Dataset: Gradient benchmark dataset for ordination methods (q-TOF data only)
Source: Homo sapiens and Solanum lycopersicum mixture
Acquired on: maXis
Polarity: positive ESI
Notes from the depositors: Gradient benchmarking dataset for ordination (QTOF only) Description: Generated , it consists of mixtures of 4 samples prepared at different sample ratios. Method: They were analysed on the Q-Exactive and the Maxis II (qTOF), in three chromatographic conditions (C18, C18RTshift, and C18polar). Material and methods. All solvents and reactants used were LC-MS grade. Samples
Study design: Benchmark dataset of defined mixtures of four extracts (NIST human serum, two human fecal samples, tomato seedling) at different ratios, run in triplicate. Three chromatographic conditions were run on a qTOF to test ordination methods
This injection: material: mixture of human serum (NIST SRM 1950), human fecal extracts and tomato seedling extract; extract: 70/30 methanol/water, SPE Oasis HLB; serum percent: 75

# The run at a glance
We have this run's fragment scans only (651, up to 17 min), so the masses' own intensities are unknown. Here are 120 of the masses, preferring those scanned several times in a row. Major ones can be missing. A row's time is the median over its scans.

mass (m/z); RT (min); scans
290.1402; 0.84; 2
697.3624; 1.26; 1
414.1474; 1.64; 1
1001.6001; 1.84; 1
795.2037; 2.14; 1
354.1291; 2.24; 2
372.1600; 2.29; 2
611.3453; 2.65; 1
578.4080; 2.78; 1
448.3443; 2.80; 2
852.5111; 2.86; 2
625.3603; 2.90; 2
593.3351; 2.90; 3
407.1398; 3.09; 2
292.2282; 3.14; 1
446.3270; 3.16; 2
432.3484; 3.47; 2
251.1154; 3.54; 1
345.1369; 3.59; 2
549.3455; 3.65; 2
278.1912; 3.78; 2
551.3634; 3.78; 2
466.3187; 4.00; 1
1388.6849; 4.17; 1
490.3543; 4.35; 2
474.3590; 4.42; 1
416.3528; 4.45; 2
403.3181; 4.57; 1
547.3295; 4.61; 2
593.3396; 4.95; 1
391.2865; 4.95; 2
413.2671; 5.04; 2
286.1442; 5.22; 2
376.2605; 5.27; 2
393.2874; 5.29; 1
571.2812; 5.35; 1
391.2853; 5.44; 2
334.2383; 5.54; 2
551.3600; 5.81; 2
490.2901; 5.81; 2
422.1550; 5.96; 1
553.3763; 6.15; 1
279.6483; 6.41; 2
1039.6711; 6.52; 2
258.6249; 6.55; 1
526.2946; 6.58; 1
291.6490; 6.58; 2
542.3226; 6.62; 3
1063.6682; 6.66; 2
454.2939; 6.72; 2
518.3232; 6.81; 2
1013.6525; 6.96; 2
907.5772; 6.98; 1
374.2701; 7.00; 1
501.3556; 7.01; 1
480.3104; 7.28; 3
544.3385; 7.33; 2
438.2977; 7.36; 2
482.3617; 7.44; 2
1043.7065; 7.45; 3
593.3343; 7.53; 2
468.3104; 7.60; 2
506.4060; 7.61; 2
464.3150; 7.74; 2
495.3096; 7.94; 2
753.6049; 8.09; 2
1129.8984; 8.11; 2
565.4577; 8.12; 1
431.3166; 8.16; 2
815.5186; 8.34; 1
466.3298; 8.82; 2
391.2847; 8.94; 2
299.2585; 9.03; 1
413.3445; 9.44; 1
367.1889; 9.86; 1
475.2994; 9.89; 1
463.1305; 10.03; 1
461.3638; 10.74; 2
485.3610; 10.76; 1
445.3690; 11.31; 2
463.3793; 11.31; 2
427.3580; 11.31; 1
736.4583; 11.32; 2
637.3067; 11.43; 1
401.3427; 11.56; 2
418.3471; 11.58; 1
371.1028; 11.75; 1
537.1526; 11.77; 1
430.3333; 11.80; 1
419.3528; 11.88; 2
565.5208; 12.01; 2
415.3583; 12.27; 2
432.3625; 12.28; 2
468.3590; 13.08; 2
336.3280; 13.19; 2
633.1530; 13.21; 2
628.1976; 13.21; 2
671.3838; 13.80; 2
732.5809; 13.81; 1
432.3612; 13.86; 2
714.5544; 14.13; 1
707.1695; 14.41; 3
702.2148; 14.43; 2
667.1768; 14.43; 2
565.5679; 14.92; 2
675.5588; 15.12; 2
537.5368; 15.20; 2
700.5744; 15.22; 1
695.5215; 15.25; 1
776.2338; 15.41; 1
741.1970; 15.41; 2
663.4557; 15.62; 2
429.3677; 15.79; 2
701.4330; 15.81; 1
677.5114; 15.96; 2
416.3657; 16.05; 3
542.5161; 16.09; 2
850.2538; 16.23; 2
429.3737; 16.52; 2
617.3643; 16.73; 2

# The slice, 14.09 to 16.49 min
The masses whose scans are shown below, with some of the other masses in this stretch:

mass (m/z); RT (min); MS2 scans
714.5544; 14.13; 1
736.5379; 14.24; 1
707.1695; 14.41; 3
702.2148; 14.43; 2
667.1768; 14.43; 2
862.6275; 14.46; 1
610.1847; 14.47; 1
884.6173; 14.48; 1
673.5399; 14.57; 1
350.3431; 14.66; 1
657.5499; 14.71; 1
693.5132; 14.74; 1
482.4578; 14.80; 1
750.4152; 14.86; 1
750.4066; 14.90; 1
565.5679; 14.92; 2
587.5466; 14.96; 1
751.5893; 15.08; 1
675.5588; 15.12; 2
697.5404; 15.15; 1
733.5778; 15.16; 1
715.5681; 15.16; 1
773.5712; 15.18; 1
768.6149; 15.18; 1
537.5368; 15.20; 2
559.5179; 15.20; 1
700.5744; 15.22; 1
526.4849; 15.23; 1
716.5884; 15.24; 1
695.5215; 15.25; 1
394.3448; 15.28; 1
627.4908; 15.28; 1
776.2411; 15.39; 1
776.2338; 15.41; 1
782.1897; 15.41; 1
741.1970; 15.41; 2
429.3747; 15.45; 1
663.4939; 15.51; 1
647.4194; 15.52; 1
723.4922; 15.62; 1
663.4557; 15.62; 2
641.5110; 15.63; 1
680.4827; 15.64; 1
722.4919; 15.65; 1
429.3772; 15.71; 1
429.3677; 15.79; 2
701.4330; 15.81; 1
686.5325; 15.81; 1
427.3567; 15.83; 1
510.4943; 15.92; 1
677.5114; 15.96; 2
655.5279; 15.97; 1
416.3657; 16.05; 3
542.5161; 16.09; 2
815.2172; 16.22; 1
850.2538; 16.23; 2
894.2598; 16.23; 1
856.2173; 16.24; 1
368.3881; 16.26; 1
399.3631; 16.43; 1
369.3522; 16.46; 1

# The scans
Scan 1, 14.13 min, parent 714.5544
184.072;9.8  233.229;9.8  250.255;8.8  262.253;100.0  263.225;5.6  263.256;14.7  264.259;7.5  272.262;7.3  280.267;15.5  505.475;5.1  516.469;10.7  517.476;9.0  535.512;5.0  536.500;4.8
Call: A weak lead: HexCer 34:2;O3, C40H75NO9, [M+H]+. This scan alone may not settle the call.
Peaks: m/z 250.255 C17H32N+ | m/z 262.253 C18H32N+ | m/z 505.475 C37H61+ | m/z 517.476 C38H61+ | m/z 536.500 C34H66NO3+

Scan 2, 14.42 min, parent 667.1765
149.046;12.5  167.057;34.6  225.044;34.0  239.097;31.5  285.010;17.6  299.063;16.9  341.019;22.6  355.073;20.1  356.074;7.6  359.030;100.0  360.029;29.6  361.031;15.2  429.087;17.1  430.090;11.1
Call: Reads as siloxane background ion.

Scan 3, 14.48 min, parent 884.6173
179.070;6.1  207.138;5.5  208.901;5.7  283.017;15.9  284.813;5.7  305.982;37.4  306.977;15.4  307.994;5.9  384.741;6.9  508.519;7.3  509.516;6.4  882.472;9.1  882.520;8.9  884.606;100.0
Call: A weak lead: Hex2Cer 34:1;O2, C46H87NO13, [M+Na]+. This ion alone may not settle the call.
Peaks: m/z 179.070 C10H11O3+ | m/z 207.138 C13H19O2+ | m/z 884.606 C46H87NNaO13+ (precursor)

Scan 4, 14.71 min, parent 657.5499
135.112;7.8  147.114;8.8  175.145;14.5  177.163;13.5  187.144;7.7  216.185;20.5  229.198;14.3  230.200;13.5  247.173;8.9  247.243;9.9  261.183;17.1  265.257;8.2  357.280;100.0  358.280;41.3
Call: Likely formula C42H72O5 ([M+H]+, ion C42H73O5+). This scan alone may not settle the call.
Chance of each structure for C42H72O5 [M+H]+: CCCCCCCCC=CCCCCCCCC(=O)OC1CCC2(C)C(CCC3C2CC(O)C2(C)C(C(C)CCC(=O)O)CCC32)C1 (12%) | CCCCCCCCC=CCCCCCCCC(=O)OC1CCC2(C)C(C1)CC(O)C1C2CCC2(C)C(C(C)CCC(=O)O)CCC12 (in silico) (9%) | CCCCCCCCC=CCCCCCCCC(=O)OC1CC2CC(O)CCC2(C)C2CCC3(C)C(C(C)CCC(=O)O)CCC3C12 (4%) | none of these (75%)
Peaks: m/z 177.163 C13H21+ | m/z 247.243 C18H31+ | m/z 261.183 C17H25O2+ | m/z 357.280 C24H37O2+

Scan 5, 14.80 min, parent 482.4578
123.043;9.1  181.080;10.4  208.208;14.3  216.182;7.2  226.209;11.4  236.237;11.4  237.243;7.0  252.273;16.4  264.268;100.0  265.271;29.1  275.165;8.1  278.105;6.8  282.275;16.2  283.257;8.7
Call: A weak lead: Cer 30:1;O2, C30H59NO3, [M+H]+. This scan alone may not settle the call.
Peaks: m/z 123.043 C7H7O2+ | m/z 236.237 C16H30N+ | m/z 264.268 C18H34N+

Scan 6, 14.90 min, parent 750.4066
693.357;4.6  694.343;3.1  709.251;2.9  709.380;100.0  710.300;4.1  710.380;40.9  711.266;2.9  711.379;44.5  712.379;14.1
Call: Formula candidates: C39H60NO13+ 0.18.

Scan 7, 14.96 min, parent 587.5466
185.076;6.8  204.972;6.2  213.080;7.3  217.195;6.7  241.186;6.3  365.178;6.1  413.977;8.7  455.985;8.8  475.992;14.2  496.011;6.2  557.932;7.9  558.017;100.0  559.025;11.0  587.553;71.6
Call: The ion is C36H72N2NaO2+. This ion alone may not settle the call. Some main peaks are unassigned, so the spectrum may be mixed.

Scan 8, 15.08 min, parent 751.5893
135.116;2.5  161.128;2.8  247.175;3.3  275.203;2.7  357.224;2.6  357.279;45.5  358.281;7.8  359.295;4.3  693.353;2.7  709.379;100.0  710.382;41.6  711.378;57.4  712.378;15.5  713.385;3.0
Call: Tentative composition C48H79O6+. This scan alone may not settle the call. Some main peaks are unassigned, so the spectrum may be mixed.

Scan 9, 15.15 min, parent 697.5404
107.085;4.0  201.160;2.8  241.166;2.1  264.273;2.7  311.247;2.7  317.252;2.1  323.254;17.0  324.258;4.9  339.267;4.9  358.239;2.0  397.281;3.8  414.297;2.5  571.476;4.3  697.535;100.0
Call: Tentative composition C42H74NaO6+. This scan alone may not settle the call.
Chance of each structure for C42H74O6 [M+Na]+: CCCCCCC(O)CCCCCCCCCCC(=O)OC1CCC2(C)C(CCC3C2CC(O)C2(C)C(C(C)CCC(=O)O)CCC32)C1 (in silico) (9%) | CCCCCCC(O)CCCCCCCCCCC(=O)OC1CCC2(C)C(C1)CC(O)C1C2CCC2(C)C(C(C)CCC(=O)O)CCC12 (in silico) (3%) | none of these (88%)
Peaks: m/z 107.085 C8H11+ | m/z 323.254 C18H36NaO3+ | m/z 571.476 C37H63O4+ | m/z 697.535 C42H74NaO6+ (precursor)

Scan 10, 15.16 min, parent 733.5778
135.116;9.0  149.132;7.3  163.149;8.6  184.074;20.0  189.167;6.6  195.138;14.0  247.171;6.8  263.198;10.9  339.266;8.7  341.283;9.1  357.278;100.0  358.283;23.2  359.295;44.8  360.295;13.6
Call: Tentative composition C48H77O5+.
Chance of each structure: CCC=CCC=CCC=CCC=CCC=CCCCCCCCC(=O)OC1CCC2(C)C(CCC3C2CC(O)C2(C)C(C(C)CCC(=O)O)CCC32)C1 as [M+H]+ (9%) | CC(CCC(=O)O)C1CCC2C3CCC4CC(OC(=O)CCC(C)C5CCC6C7CCC8CC(O)CCC8(C)C7CC(O)C56C)CCC4(C)C3CCC12C as [M+H-H2O]+ (8%) | CC(CCC(=O)OC1CCC2(C)C(C1)CC(O)C1C2CCC2(C)C(C(C)CCC(=O)O)CCC12)C1CCC2C3C(O)CC4CCCCC4(C)C3CCC12C as [M+H-H2O]+ (5%) | CC(CCC(=O)OC1CCC2(C)C(CCC3C2CC(O)C2(C)C(C(C)CCC(=O)O)CCC32)C1)C1CCC2C3CCC4CC(O)CCC4(C)C3CCC12C as [M+H-H2O]+ (5%) | CC(CCC(=O)OC1CCC2(C)C(C1)CC(O)C1C2CCC2(C)C(C(C)CCC(=O)O)CCC12)C1CCC2C3CCC4CC(O)CCC4(C)C3CCC12C as [M+H-H2O]+ (in silico) (4%) | none of these (69%)
Peaks: m/z 135.116 C10H15+ | m/z 149.132 C11H17+ | m/z 163.149 C12H19+ | m/z 195.138 C12H19O2+ | m/z 247.171 C16H23O2+ | m/z 339.266 C24H35O+ | m/z 341.283 C24H37O+ | m/z 357.278 C24H37O2+ | m/z 359.295 C24H39O2+

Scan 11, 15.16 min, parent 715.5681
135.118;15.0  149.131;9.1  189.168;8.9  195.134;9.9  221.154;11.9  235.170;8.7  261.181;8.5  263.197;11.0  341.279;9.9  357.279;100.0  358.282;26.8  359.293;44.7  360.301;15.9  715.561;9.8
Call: Tentative composition C48H75O4+. This ion alone may not settle the call.
Peaks: m/z 135.118 C10H15+ | m/z 221.154 C14H21O2+ | m/z 235.170 C15H23O2+ | m/z 357.279 C24H37O2+ | m/z 359.293 C24H39O2+ | m/z 715.561 C48H75O4+ (precursor)

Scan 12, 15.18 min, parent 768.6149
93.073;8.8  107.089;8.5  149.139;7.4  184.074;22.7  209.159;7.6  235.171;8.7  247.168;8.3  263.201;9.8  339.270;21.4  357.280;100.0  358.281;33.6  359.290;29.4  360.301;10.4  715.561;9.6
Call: Tentative composition C48H82NO6+.
Peaks: m/z 235.171 C15H23O2+ | m/z 247.168 C16H23O2+ | m/z 263.201 C17H27O2+ | m/z 339.270 C24H35O+ | m/z 357.280 C24H37O2+ | m/z 715.561 C48H75O4+ (loss of 2 H2O + NH3)

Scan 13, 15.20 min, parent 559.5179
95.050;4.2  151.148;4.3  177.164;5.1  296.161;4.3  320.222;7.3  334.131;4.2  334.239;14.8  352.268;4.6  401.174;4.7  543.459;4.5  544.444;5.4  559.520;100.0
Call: The ion is C34H68N2NaO2+. This ion alone may not settle the call.

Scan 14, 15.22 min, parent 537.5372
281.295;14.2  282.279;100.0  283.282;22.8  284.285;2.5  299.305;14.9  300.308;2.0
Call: Tentatively N-[2-(hexadecanoylamino)ethyl]hexadecanamide, CCCCCCCCCCCCCCCC(=O)NCCNC(=O)CCCCCCCCCCCCCCC or a related isomer (C34H68N2O2, [M+H]+). Likely class: Fatty Acyls.
Chance of each structure for C34H68N2O2 [M+H]+: N-[2-(hexadecanoylamino)ethyl]hexadecanamide, CCCCCCCCCCCCCCCC(=O)NCCNC(=O)CCCCCCCCCCCCCCC (50%) | none of these (50%)
Peaks: m/z 281.295 C18H37N2+ | m/z 282.279 C18H36NO+ | m/z 299.305 C18H39N2O+

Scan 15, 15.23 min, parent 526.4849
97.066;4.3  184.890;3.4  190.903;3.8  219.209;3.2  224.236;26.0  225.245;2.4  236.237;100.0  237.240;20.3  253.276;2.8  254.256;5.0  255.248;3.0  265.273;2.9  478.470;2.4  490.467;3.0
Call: Tentative composition C32H64NO4+.
Peaks: m/z 97.066 C6H9O+ | m/z 224.236 C15H30N+ | m/z 236.237 C16H30N+

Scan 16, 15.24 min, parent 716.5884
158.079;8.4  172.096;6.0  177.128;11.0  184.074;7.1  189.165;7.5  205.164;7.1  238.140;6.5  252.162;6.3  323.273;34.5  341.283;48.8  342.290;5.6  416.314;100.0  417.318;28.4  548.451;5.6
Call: Likely formula C44H77NO6 ([M+H]+, ion C44H78NO6+).
Chance of each structure for C44H77NO6 [M+H]+: CCCCCCC(O)CCCCCCCCCCC(=O)OC1CCC2(C)C(CCC3C2CCC2(C)C(C(C)CCC(=O)NCC(=O)O)CCC32)C1 (in silico) (17%) | none of these (83%)
Peaks: m/z 177.128 C12H17O+ | m/z 189.165 C14H21+ | m/z 323.273 C24H35+ | m/z 341.283 C24H37O+ | m/z 416.314 C26H42NO3+

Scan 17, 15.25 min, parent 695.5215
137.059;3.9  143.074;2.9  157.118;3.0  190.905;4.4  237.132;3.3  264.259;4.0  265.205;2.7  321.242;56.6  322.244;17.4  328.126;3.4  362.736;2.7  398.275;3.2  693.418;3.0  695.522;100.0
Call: Tentatively CCCCCCCCC=CCCCCCCCC(=O)OC1CCC2(C)C(C1)CC(O)C1C2CC(O)C2(C)C(C(C)CCC(=O)O)CCC12 or a related isomer (C42H72O6, [M+Na]+). This ion alone may not settle the call.
Peaks: m/z 237.132 C10H21O6+ | m/z 695.522 C42H72NaO6+ (precursor)

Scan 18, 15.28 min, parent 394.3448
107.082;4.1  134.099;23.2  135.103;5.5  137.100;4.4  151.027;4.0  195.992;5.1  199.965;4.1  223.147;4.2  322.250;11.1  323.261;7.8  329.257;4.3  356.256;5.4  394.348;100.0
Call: The ion is C28H44N+. This scan alone may not settle the call.

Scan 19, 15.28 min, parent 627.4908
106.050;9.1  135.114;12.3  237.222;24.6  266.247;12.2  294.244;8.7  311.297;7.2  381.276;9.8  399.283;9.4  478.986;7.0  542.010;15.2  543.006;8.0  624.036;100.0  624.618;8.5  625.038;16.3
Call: Small ions: 106.050 C3H8NO3+.

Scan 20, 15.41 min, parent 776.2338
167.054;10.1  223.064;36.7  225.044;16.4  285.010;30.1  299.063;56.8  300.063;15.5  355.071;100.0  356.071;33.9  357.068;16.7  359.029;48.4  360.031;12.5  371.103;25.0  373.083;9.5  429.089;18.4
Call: Reads as siloxane background ion.

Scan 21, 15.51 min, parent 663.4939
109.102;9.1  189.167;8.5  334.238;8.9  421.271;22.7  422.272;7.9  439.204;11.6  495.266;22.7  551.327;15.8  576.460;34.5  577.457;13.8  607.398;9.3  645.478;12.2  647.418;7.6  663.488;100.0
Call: Tentative composition C36H68N2NaO7+. This scan alone may not settle the call.

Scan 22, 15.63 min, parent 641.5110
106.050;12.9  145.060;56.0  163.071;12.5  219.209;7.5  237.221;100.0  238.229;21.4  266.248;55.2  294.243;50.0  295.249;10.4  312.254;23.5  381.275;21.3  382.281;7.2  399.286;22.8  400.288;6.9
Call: Likely formula C36H68N2O7 ([M+H]+, ion C36H69N2O7+).
Chance of each structure for C36H68N2O7 [M+H]+: Topostin D (D640), CCCCCCCCCCCCCC(CC(=O)NCC(=O)NC(CO)C(=O)O)OC(=O)CCCCCCCCCCCC(C)C (21%) | CC(C)CCCCCCCCCCCC(=O)OC(CCCCCCCCCCC(C)C)CC(=O)NCC(=O)NC(CO)C(=O)O (20%) | NAGlySer 15:0/16:0, CCCCCCCCCCCCCCC(=O)OC(CCCCCCCC)CCCCCCC(=O)NCC(=O)NC(CO)C(=O)O (13%) | none of these (46%)
Peaks: m/z 106.050 C3H8NO3+ | m/z 145.060 C5H9N2O3+ | m/z 163.071 C5H11N2O4+ | m/z 219.209 C16H27+ | m/z 237.221 C16H29O+ | m/z 266.248 C17H32NO+ | m/z 294.243 C18H32NO2+ | m/z 312.254 C18H34NO3+ | m/z 381.275 C21H37N2O4+ | m/z 399.286 C21H39N2O5+

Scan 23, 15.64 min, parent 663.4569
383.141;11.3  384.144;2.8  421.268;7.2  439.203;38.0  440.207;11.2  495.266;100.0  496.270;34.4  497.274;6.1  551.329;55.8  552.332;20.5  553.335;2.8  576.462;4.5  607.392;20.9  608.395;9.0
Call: [M+H]+ of Tris(2,4-di-tert-butylphenyl)phosphate (C42H63O4P); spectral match. CC(C)(C)c1cc(C(C)(C)C)ccc1OP(=O)(Oc1ccc(C(C)(C)C)cc1C(C)(C)C)Oc1ccc(C(C)(C)C)cc1C(C)(C)C.
Peaks: m/z 383.141 C22H24O4P+ | m/z 439.203 C26H32O4P+ | m/z 495.266 C30H40O4P+ | m/z 551.329 C34H48O4P+ | m/z 607.392 C38H56O4P+ (loss of C4H8)

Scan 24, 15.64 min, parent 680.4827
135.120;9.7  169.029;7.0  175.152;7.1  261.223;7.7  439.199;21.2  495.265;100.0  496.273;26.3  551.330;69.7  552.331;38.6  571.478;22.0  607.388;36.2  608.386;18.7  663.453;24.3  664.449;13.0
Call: Comes out with scan 23, and together they fit one molecule, C42H63O4P, as [M+H]+ there and [M+NH4]+ here. That would make the ion C42H67NO4P+.
Peaks: m/z 261.223 C18H29O+ | m/z 495.265 C30H40O4P+ | m/z 551.330 C34H48O4P+ | m/z 607.388 C38H56O4P+ (loss of C4H11N) | m/z 608.386 C37H55NO4P+ (loss of C5H12) | m/z 663.453 C42H64O4P+ (loss of NH3) | m/z 664.449 C41H63NO4P+ (loss of CH4)

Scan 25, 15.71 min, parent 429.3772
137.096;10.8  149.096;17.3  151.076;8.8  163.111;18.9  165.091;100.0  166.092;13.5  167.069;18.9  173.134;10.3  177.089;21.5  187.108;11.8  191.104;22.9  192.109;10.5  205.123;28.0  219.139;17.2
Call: The ion is C29H49O2+. This scan alone may not settle the call.
Peaks: m/z 137.096 C9H13O+ | m/z 149.096 C10H13O+ | m/z 151.076 C9H11O2+ | m/z 163.111 C11H15O+ | m/z 165.091 C10H13O2+ | m/z 173.134 C13H17+ | m/z 205.123 C13H17O2+ | m/z 219.139 C14H19O2+

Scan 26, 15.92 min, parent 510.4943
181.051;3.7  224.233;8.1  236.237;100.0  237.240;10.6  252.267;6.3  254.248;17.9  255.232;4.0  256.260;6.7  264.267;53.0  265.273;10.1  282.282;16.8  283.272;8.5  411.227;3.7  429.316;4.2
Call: The ion is C32H64NO3+. Likely class: Sphingolipids.
Peaks: m/z 236.237 C16H30N+ | m/z 252.267 C17H34N+ | m/z 254.248 C16H32NO+ | m/z 264.267 C18H34N+

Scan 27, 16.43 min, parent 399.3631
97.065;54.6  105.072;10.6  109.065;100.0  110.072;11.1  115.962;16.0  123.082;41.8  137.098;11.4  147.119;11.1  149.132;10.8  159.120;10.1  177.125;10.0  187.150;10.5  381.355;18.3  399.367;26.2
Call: The ion is C28H47O+. Likely class: Steroids and steroid derivatives.
Chance of each structure for C28H46O [M+H]+: CCC(C)CCCC(C)C1CCC2C3CCC4=CC(=O)CCC4(C)C3CCC12C (34%) | campest-4-en-3-one, CC(C)C(C)CCC(C)C1CCC2C3CCC4=CC(=O)CCC4(C)C3CCC12C (13%) | CCC(CCCC(C)C)C1CCC2C3CCC4=CC(=O)CCC4(C)C3CCC12C (4%) | CC(C)CCCC(C)C1CCC2C3C(C)CC4=CC(=O)CCC4(C)C3CCC12C (4%) | none of these (45%)
Peaks: m/z 97.065 C6H9O+ | m/z 109.065 C7H9O+ | m/z 123.082 C8H11O+ | m/z 149.132 C11H17+ | m/z 381.355 C28H45+ (loss of H2O) | m/z 399.367 C28H47O+ (precursor)

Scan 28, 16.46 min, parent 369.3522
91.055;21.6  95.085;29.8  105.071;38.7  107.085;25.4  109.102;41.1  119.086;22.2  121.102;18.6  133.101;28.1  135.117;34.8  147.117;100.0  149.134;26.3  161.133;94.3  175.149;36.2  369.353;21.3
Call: The ion is C27H45+. Likely class: Steroids and steroid derivatives.
Peaks: m/z 91.055 C7H7+ | m/z 95.085 C7H11+ | m/z 105.071 C8H9+ | m/z 107.085 C8H11+ | m/z 109.102 C8H13+ | m/z 119.086 C9H11+ | m/z 121.102 C9H13+ | m/z 133.101 C10H13+ | m/z 135.117 C10H15+ | m/z 147.117 C11H15+ | m/z 149.134 C11H17+ | m/z 161.133 C12H17+ | m/z 175.149 C13H19+ | m/z 369.353 C27H45+ (precursor)

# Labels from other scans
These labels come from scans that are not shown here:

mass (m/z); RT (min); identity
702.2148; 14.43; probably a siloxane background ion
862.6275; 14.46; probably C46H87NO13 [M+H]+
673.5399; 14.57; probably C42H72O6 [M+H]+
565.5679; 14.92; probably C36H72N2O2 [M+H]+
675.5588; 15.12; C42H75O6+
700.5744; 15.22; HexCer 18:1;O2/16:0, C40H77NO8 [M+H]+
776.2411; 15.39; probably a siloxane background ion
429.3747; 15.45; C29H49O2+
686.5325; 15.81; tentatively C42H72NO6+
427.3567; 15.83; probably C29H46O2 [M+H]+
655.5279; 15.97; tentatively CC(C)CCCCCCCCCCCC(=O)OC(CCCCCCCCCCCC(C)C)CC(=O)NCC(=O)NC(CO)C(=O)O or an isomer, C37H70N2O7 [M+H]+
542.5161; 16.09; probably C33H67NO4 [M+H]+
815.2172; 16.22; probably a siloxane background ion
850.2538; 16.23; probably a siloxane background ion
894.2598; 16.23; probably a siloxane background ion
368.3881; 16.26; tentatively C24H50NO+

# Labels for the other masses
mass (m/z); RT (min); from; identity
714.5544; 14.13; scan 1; tentatively HexCer 34:2;O3, C40H75NO9 [M+H]+
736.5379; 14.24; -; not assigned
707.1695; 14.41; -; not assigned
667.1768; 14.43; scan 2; probably a siloxane background ion
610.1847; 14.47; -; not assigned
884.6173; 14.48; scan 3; tentatively Hex2Cer 34:1;O2, C46H87NO13 [M+Na]+
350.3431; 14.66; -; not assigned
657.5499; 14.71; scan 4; probably C42H72O5 [M+H]+
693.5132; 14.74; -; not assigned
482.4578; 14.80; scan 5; tentatively Cer 30:1;O2, C30H59NO3 [M+H]+
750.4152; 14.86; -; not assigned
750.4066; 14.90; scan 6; not assigned
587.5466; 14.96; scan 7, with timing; probably [M+Na]+ of the molecule that gives 565.5679 (C36H72N2O2)
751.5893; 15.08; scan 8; tentatively C48H79O6+ (the spectrum may be mixed)
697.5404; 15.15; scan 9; tentatively C42H74NaO6+
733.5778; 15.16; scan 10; tentatively C48H77O5+
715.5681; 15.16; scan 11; tentatively C48H75O4+
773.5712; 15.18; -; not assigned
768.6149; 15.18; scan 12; tentatively C48H82NO6+
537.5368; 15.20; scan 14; tentatively N-[2-(hexadecanoylamino)ethyl]hexadecanamide or an isomer, C34H68N2O2 [M+H]+, usually a lab contaminant
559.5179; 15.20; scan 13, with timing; probably [M+Na]+ of the molecule that gives 537.5368 (tentatively N-[2-(hexadecanoylamino)ethyl]hexadecanamide or an isomer), usually a lab contaminant
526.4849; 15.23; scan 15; tentatively C32H64NO4+
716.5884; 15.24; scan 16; probably C44H77NO6 [M+H]+
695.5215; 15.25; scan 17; tentatively CCCCCCCCC=CCCCCCCCC(=O)OC1CCC2(C)C(C1)CC(O)C1C2CC(O)C2(C)C(C(C)CCC(=O)O)CCC12 or an isomer, C42H72O6 [M+Na]+
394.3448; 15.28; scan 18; probably C28H44N+
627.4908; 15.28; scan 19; not assigned
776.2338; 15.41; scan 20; probably a siloxane background ion
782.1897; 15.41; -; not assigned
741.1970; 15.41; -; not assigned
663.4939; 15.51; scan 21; tentatively C36H68N2NaO7+
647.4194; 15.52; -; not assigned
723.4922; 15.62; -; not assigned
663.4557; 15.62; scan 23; putatively Tris(2,4-di-tert-butylphenyl)phosphate, C42H63O4P [M+H]+, usually a lab contaminant
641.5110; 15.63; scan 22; probably C36H68N2O7 [M+H]+
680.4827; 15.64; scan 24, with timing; probably [M+NH4]+ of the molecule that gives 663.4557 (putatively Tris(2,4-di-tert-butylphenyl)phosphate), usually a lab contaminant
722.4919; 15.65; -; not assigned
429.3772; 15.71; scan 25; probably C29H49O2+
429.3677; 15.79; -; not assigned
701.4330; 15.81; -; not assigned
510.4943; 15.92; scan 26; C32H64NO3+
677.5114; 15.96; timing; probably [M+Na]+ of the molecule that gives 655.5279 (C37H70N2O7)
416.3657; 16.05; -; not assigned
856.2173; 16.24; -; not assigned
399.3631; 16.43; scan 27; C28H47O+
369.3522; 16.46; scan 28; C27H45+

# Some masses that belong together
- At 14.92 min, 2 masses probably come from one molecule, C36H72N2O2: 565.5679 [M+H]+ and 587.5466 [M+Na]+.
- At 15.20 min, 2 masses probably come from one molecule, tentatively N-[2-(hexadecanoylamino)ethyl]hexadecanamide or an isomer (C34H68N2O2), usually a lab contaminant: 537.5368 [M+H]+ and 559.5179 [M+Na]+.
- At 15.62 min, 2 masses probably come from one molecule, putatively Tris(2,4-di-tert-butylphenyl)phosphate (C42H63O4P), usually a lab contaminant: 663.4557 [M+H]+ and 680.4827 [M+NH4]+.
- At 15.97 min, 2 masses probably come from one molecule, tentatively CC(C)CCCCCCCCCCCC(=O)OC(CCCCCCCCCCCC(C)C)CC(=O)NCC(=O)NC(CO)C(=O)O or an isomer (C37H70N2O7): 655.5279 [M+H]+ and 677.5114 [M+Na]+.